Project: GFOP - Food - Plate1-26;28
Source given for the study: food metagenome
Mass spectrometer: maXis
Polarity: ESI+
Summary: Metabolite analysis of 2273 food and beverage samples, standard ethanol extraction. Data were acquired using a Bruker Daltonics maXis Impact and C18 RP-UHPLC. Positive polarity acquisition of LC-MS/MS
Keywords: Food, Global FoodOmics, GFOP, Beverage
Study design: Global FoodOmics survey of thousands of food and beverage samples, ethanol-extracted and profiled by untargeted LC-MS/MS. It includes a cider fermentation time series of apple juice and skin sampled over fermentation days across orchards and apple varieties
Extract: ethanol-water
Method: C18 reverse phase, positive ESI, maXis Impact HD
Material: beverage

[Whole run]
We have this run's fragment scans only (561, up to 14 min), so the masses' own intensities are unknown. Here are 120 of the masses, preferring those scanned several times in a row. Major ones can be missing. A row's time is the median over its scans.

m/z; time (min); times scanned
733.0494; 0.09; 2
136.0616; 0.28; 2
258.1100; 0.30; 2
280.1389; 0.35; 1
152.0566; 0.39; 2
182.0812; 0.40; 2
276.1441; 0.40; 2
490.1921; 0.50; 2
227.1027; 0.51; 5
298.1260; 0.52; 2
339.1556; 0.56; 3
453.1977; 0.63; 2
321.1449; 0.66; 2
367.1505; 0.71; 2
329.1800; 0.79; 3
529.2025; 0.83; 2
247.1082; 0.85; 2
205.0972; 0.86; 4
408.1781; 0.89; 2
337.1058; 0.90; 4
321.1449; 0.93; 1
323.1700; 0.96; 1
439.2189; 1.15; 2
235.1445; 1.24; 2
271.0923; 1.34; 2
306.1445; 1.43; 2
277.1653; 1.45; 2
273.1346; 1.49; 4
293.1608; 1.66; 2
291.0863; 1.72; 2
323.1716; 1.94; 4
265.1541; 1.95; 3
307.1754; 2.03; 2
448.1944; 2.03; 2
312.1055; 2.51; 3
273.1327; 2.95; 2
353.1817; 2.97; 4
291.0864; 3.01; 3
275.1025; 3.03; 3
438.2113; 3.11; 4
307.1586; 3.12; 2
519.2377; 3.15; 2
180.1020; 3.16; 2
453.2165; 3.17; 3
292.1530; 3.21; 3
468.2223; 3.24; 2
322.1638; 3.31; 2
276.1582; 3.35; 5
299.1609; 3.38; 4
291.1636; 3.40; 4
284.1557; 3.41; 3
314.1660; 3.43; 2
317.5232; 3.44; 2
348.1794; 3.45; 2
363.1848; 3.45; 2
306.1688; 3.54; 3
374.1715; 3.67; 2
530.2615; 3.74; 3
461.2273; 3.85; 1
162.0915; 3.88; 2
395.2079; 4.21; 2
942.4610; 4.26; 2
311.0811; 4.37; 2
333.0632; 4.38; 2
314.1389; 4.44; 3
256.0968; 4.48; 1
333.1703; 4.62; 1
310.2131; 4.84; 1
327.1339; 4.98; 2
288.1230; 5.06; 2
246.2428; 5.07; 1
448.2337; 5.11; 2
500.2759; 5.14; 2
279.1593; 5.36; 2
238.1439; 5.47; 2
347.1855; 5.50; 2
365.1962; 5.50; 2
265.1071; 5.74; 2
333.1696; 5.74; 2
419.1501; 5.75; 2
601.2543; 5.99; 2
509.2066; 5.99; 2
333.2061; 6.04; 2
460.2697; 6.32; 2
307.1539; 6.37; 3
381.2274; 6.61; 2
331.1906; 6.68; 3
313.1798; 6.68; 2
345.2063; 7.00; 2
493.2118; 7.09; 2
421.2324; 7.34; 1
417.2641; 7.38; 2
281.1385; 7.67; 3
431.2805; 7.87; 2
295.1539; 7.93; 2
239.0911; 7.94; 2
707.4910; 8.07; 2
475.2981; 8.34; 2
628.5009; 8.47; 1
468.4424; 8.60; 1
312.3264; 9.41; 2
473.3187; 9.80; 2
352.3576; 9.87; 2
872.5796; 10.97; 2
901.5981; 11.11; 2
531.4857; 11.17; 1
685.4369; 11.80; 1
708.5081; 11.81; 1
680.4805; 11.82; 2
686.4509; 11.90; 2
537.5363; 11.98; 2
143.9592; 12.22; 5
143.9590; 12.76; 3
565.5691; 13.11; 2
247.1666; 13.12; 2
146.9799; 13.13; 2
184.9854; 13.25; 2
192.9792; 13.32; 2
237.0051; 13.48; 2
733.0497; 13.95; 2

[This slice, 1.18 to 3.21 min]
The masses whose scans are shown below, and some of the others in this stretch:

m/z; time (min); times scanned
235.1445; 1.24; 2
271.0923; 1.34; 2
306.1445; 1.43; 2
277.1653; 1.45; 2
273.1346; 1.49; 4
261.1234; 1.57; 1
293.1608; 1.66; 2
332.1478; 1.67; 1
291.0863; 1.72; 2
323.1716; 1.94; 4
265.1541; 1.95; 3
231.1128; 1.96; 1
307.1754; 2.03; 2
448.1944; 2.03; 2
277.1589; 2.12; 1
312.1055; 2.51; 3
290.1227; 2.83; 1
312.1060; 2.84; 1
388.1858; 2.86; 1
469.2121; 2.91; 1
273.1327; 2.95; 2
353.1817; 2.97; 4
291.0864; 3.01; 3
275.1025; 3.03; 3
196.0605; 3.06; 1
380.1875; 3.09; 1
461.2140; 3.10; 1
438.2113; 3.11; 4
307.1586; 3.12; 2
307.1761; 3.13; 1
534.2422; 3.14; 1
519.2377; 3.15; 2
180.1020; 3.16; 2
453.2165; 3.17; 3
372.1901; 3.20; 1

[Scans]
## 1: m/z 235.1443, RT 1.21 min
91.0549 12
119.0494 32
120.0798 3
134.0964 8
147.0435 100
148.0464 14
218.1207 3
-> Tentatively Coumaroyl putrescin, NCCCCNC(=O)C=Cc1ccc(O)cc1 (C13H18N2O2, [M+H]+). Estimated probability 0.58. Likely class: Cinnamic acids and derivatives.
Peak formulas, by exact mass: 91.0549 = C7H7+ | 119.0494 = C8H7O+ | 134.0964 = C9H12N+ | 147.0435 = C9H7O2+
Possible structures for C13H18N2O2 [M+H]+ (probability): Coumaroyl putrescin, NCCCCNC(=O)C=Cc1ccc(O)cc1, p=58% | something else, p=42%

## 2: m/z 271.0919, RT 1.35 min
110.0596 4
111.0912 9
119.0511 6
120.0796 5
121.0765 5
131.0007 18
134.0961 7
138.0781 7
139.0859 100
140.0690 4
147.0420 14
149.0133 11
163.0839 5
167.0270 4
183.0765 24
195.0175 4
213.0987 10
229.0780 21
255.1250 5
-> Low-mass fragments fit 111.0912 C6H11N2+. Formula candidates: C11H15N2O6+, score 0.16.

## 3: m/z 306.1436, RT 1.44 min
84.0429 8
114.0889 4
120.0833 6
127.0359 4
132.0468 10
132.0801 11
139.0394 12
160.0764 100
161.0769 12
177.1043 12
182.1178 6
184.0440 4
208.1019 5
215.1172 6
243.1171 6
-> Low-mass fragments fit 139.0394 C7H7O3+, 132.0801 C9H10N+.

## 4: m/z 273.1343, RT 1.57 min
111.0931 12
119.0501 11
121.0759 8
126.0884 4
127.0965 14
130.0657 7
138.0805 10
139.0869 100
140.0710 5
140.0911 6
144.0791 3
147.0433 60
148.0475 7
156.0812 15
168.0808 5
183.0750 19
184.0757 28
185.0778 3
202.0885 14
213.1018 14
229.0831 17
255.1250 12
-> Low-mass fragments fit 156.0812 C11H10N+, 139.0869 C7H11N2O+, 121.0759 C7H9N2+. Formula candidates: C14H17N4O2+, score 0.24.

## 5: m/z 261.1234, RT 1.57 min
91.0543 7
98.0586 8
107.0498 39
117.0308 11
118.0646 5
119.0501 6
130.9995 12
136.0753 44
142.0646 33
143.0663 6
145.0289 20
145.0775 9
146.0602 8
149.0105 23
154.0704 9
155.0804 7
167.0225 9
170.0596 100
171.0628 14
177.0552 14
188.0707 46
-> Likely cyclo(tyrosyl-prolyl), O=C1NC(Cc2ccc(O)cc2)C(=O)N2CCCC12 or a close isomer (C14H16N2O3, [M+H]+). Estimated probability 0.76. Likely class: Carboxylic acids and derivatives.
Peak formulas, by exact mass: 91.0543 = C7H7+ | 107.0498 = C7H7O+ | 118.0646 = C8H8N+ | 136.0753 = C8H10NO+ | 142.0646 = C10H8N+ | 145.0289 = C9H5O2+ | 146.0602 = C9H8NO+ | 155.0804 = C7H11N2O2+ | 170.0596 = C11H8NO+ | 177.0552 = C10H9O3+ | 188.0707 = C11H10NO2+

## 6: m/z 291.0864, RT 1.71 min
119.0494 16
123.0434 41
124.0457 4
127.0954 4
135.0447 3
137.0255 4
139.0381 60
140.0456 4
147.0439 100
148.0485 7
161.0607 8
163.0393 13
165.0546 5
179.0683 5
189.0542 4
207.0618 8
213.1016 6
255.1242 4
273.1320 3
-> Likely epicatechin, Oc1cc(O)c2c(c1)OC(c1ccc(O)c(O)c1)C(O)C2 or a close isomer (C15H14O6, [M+H]+). Estimated probability 0.82. Likely class: Flavonoids.
Peak formulas, by exact mass: 119.0494 = C8H7O+ | 123.0434 = C7H7O2+ | 139.0381 = C7H7O3+ | 147.0439 = C9H7O2+ | 163.0393 = C9H7O3+ | 165.0546 = C9H9O3+
Possible structures for C15H14O6 [M+H]+ (probability): epicatechin, Oc1cc(O)c2c(c1)OC(c1ccc(O)c(O)c1)C(O)C2, p=40% | something else, p=60%

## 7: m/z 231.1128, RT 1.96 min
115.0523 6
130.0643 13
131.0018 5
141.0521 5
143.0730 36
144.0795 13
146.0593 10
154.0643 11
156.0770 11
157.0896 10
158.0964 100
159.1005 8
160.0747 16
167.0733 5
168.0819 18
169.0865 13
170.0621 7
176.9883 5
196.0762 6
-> [M+H]+ of C13H14N2O2, probably Tetrahydroharman-3-carboxylic acid, CC1NC(C(=O)O)Cc2c1[nH]c1ccccc21. Estimated probability 0.80. Likely class: Harmala alkaloids. This scan alone may not settle the call.
Peak formulas, by exact mass: 130.0643 = C9H8N+ indolylmethyl (quinolinium) | 143.0730 = C10H9N+• | 146.0593 = C9H8NO+ | 154.0643 = C11H8N+ | 158.0964 = C11H12N+ | 160.0747 = C10H10NO+ | 196.0762 = C13H10NO+
Possible structures for C13H14N2O2 [M+H]+ (probability): Tetrahydroharman-3-carboxylic acid, CC1NC(C(=O)O)Cc2c1[nH]c1ccccc21, p=80% | something else, p=20%

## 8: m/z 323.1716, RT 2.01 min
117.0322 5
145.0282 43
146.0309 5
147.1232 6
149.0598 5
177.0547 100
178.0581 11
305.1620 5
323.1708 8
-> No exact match. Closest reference: Feruloyl agmatine, COc1cc(C=CC(=O)NCCCCN=C(N)N)ccc1O ([M+H]+ 307.1765), shifted by +15.9949 (+O). Likely C15H22N4O4, observed as [M+H]+. Suggests an extra oxygen (hydroxylated or oxidized form). Treat the relationship as a lead only.
Peak formulas, by exact mass: 145.0282 = C9H5O2+ | 147.1232 = C5H15N4O+ | 149.0598 = C9H9O2+ | 177.0547 = C10H9O3+ | 323.1708 = precursor

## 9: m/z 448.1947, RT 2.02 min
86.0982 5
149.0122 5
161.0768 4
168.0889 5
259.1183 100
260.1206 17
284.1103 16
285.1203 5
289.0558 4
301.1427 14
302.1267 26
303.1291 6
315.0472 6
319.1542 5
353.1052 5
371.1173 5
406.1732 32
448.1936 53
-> Tentatively NC1=NC2NCC(CNc3ccc(C(=O)NC(CCC(=O)O)C(=O)O)cc3)NC2C(=O)N1 (C19H25N7O6, [M+H]+). Estimated probability 0.56. Likely class: Carboxylic acids and derivatives.
Peak formulas, by exact mass: 284.1103 = C9H14N7O4+ | 289.0558 = C12H9N4O5+ | 406.1732 = C18H24N5O6+ | 448.1936 = precursor
Possible structures for C19H25N7O6 [M+H]+ (probability): NC1=NC2NCC(CNc3ccc(C(=O)NC(CCC(=O)O)C(=O)O)cc3)NC2C(=O)N1, p=56% | something else, p=44%

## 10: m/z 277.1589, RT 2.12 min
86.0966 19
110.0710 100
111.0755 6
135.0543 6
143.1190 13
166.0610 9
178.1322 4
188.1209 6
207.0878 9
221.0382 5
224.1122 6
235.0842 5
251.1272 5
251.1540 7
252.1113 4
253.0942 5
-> Low-mass fragments fit 86.0966 C5H12N+. Commonly read as 86.0966 (leucine or isoleucine immonium), though other structures fit.

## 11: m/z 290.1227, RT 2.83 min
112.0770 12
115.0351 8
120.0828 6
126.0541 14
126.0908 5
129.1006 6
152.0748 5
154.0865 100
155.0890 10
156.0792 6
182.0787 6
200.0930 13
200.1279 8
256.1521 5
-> Low-mass fragments fit 154.0865 C8H12NO2+. Formula candidates: C12H20NO7+, score 0.20.

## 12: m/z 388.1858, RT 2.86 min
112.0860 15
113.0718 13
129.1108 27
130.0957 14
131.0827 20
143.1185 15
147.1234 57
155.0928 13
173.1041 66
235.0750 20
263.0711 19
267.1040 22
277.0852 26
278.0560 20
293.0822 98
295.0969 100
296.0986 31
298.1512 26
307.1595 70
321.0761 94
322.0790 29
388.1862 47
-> Low-mass fragments fit 155.0928 C6H11N4O+, 147.1234 C5H15N4O+.

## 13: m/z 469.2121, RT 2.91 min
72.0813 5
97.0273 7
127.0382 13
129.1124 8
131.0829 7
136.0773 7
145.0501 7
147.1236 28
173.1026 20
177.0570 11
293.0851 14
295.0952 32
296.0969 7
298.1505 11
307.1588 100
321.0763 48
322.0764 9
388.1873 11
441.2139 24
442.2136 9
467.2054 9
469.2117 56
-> Neutral losses: C6H10O5 to 307.1588. Low-mass fragments fit 173.1026 C6H13N4O2+, 147.1236 C5H15N4O+, 72.0813 C4H10N+.

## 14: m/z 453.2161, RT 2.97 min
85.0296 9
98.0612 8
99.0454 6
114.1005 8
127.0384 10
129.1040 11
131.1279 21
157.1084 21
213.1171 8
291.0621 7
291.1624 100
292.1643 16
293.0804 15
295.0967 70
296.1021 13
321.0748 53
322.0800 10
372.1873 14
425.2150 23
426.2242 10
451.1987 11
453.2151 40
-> Neutral losses: C6H10O5 to 291.1624. Low-mass fragments fit 157.1084 C6H13N4O+.

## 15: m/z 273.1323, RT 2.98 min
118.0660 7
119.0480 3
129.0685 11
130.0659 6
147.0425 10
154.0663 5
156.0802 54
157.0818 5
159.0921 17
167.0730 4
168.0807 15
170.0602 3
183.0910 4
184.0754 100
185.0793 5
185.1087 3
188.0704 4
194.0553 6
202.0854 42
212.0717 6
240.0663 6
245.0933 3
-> Low-mass fragments fit 159.0921 C10H11N2+, 156.0802 C11H10N+. Commonly read as 159.0921 (tryptophan immonium), though other structures fit.

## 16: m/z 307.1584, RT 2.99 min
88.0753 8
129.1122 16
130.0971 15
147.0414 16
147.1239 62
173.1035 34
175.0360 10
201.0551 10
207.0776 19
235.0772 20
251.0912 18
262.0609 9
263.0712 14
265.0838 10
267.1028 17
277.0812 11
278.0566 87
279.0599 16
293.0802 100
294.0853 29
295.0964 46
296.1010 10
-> Likely metal adduct ion. Estimated probability 0.56.

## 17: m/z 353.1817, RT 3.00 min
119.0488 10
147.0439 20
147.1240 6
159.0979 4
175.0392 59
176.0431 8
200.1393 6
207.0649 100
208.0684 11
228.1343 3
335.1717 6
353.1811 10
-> Likely formula C16H24N4O5 ([M+H]+, ion C16H25N4O5+). Estimated probability 0.97. Likely class: Cinnamic acids and derivatives.
Peak formulas, by exact mass: 119.0488 = C8H7O+ | 147.0439 = C9H7O2+ | 147.1240 = C5H15N4O+ | 175.0392 = C10H7O3+ | 200.1393 = C9H18N3O2+ | 207.0649 = C11H11O4+ | 335.1717 = C16H23N4O4+ | 353.1811 = precursor
Possible structures for C16H24N4O5 [M+H]+ (probability): COc1cc(C=CC(=O)NCCC(O)CN=C(N)N)cc(OC)c1O (in silico), p=15% | COc1cc(C=CC(=O)NCC(O)CCN=C(N)N)cc(OC)c1O (in silico), p=3% | something else, p=82%

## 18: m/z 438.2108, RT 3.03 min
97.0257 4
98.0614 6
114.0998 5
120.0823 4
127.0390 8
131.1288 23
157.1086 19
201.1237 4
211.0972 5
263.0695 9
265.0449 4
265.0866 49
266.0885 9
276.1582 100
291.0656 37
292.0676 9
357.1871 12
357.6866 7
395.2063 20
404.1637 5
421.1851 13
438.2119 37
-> Neutral losses: C6H10O5 to 276.1582. Low-mass fragments fit 157.1086 C6H13N4O+, 131.1288 C5H15N4+, 127.0390 C6H7O3+.

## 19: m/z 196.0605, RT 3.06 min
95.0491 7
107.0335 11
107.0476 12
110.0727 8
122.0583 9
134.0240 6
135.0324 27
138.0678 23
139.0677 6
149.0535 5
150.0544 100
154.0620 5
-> Likely formula C9H9NO4 ([M+H]+, ion C9H10NO4+). Estimated probability 0.93.
Peak formulas, by exact mass: 95.0491 = C6H7O+ | 107.0335 = C3H7O4+ | 134.0240 = C7H4NO2+ | 138.0678 = C8H10O2+• | 150.0544 = C8H8NO2+
Possible structures for C9H9NO4 [M+H]+ (probability): 2-Hydroxy-7-methoxy-2H-1,4-benzoxazin-3(4H)-one, COc1ccc2c(c1)OC(O)C(=O)N2, p=29% | something else, p=71%

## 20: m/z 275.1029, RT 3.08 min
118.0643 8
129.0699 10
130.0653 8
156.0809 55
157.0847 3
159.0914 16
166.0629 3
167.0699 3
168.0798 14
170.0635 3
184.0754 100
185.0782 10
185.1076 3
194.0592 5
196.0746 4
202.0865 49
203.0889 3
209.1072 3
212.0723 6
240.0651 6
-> C14H15N2O4+ fits the precursor's mass; [M+H]+ of C14H14N2O4. Structure not assigned.
Peak formulas, by exact mass: 118.0643 = C8H8N+ | 129.0699 = C10H9+ | 130.0653 = C9H8N+ | 156.0809 = C11H10N+ | 159.0914 = C10H11N2+ | 168.0798 = C12H10N+ | 184.0754 = C12H10NO+ | 194.0592 = C13H8NO+ | 202.0865 = C12H12NO2+ | 240.0651 = C14H10NO3+

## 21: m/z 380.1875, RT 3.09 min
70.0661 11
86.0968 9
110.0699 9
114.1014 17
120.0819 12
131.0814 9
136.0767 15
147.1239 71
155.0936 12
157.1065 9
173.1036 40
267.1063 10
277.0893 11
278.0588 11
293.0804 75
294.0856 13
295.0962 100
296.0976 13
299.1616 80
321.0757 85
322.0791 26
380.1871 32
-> Low-mass fragments fit 147.1239 C5H15N4O+, 131.0814 C5H11N2O2+, 86.0968 C5H12N+.

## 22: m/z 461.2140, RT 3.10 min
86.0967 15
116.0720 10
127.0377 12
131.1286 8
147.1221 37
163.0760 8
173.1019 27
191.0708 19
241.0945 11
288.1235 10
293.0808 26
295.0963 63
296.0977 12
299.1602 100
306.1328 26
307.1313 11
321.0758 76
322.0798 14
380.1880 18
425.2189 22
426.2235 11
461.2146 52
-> Neutral losses: C6H10O5 to 299.1602. Low-mass fragments fit 131.1286 C5H15N4+, 86.0967 C5H12N+. Commonly read as 86.0967 (leucine or isoleucine immonium), though other structures fit. Formula candidates: C21H29N6O6+, score 0.44.

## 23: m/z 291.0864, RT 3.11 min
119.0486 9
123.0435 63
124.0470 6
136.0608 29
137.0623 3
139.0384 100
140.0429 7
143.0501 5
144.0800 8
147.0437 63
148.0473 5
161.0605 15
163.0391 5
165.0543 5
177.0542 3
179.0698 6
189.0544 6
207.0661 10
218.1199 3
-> epicatechin, C15H14O6, [M+H]+, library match (level 2). SMILES c1(O)cc(O)c2c(c1)OC(c1ccc(O)c(O)c1)C(O)C2 Alternative with the same formula: 3`,4,4`,5,7-Pentahydroxyflavan (Oc1cc(O)c2c(c1)OC(c1ccc(O)c(O)c1)CC2O). (Flavonoids).
Peak formulas, by exact mass: 119.0486 = C8H7O+ | 123.0435 = C7H7O2+ | 139.0384 = C7H7O3+ | 147.0437 = C9H7O2+ | 161.0605 = C10H9O2+ | 163.0391 = C9H7O3+ | 165.0543 = C9H9O3+ | 177.0542 = C10H9O3+ | 179.0698 = C10H11O3+ | 189.0544 = C11H9O3+

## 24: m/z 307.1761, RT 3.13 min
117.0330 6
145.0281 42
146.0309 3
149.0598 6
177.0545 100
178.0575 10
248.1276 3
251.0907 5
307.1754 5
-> Formula C15H22N4O3, ion [M+H]+. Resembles Feruloyl agmatine (COc1cc(C=CC(=O)NCCCCN=C(N)N)ccc1O) but not peak for peak; possibly an isomer. (Phenylpropanoids and polyketides > Cinnamic acids and derivatives).
Peak formulas, by exact mass: 117.0330 = C8H5O+ | 145.0281 = C9H5O2+ | 149.0598 = C9H9O2+ | 177.0545 = C10H9O3+ | 248.1276 = C14H18NO3+ | 307.1754 = precursor

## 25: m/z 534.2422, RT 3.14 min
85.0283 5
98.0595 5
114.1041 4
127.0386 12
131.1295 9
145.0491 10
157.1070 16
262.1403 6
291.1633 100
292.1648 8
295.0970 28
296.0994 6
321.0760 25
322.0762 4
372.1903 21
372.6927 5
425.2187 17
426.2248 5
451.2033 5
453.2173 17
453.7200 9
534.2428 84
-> Neutral losses: C6H10O5 to 372.1903. Low-mass fragments fit 131.1295 C5H15N4+, 127.0386 C6H7O3+, 85.0283 C4H5O2+.

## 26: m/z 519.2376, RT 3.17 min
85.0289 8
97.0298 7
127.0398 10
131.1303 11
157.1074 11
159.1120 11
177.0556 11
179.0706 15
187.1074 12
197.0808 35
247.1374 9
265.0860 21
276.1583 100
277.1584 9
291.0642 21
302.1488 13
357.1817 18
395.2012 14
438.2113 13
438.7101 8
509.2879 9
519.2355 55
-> Low-mass fragments fit 85.0289 C4H5O2+.

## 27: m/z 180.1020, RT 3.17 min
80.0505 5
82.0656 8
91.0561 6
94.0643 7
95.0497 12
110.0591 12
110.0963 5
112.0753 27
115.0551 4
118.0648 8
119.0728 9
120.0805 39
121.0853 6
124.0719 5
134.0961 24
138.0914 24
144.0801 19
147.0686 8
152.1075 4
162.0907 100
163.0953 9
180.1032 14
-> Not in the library, but it fragments like 5-acetyl-2,6-dimethyl-2,3-dihydro-1H-pyridin-4-one (CC(=O)C1=C(C)NC(C)CC1=O) offset by +12.0000 = +C. That gives C10H13NO2 ([M+H]+). The formula is firmer than the structure.
Peak formulas, by exact mass: 82.0656 = C5H8N+ | 94.0643 = C6H8N+ | 95.0497 = C6H7O+ | 118.0648 = C8H8N+ | 120.0805 = C8H10N+ | 134.0961 = C9H12N+ | 138.0914 = C8H12NO+ | 144.0801 = C10H10N+ | 162.0907 = C10H12NO+ | 180.1032 = precursor

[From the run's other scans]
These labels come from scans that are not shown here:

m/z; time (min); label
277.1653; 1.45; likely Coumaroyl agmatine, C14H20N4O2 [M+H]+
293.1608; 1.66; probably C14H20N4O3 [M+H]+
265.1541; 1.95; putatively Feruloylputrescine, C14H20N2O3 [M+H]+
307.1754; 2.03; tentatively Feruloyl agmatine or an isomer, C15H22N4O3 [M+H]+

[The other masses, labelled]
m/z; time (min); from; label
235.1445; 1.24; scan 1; tentatively Coumaroyl putrescin, C13H18N2O2 [M+H]+
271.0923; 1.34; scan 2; not assigned
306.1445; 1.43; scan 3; not assigned
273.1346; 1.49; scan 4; not assigned
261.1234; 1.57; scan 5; likely cyclo(tyrosyl-prolyl) or an isomer, C14H16N2O3 [M+H]+
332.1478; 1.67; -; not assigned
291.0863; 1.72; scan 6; likely epicatechin or an isomer, C15H14O6 [M+H]+
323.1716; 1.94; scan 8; probably C15H22N4O4 [M+H]+
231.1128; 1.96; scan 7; likely Tetrahydroharman-3-carboxylic acid, C13H14N2O2 [M+H]+
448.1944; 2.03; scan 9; tentatively NC1=NC2NCC(CNc3ccc(C(=O)NC(CCC(=O)O)C(=O)O)cc3)NC2C(=O)N1, C19H25N7O6 [M+H]+
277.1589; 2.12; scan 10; not assigned
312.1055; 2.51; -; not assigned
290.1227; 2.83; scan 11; not assigned
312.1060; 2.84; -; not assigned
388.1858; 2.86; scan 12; not assigned
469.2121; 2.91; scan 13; not assigned
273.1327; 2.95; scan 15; not assigned
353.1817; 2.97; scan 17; probably C16H24N4O5 [M+H]+
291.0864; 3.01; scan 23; putatively epicatechin or an isomer, C15H14O6 [M+H]+
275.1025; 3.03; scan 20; probably C14H14N2O4 [M+H]+
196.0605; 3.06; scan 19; probably C9H9NO4 [M+H]+
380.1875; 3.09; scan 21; not assigned
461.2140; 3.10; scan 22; not assigned
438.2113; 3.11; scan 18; not assigned
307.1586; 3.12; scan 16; probably a metal adduct ion
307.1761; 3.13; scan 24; tentatively Feruloyl agmatine or an isomer, C15H22N4O3 [M+H]+
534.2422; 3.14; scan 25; not assigned
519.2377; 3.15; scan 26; not assigned
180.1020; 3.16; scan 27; probably C10H13NO2 [M+H]+
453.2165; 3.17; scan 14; not assigned
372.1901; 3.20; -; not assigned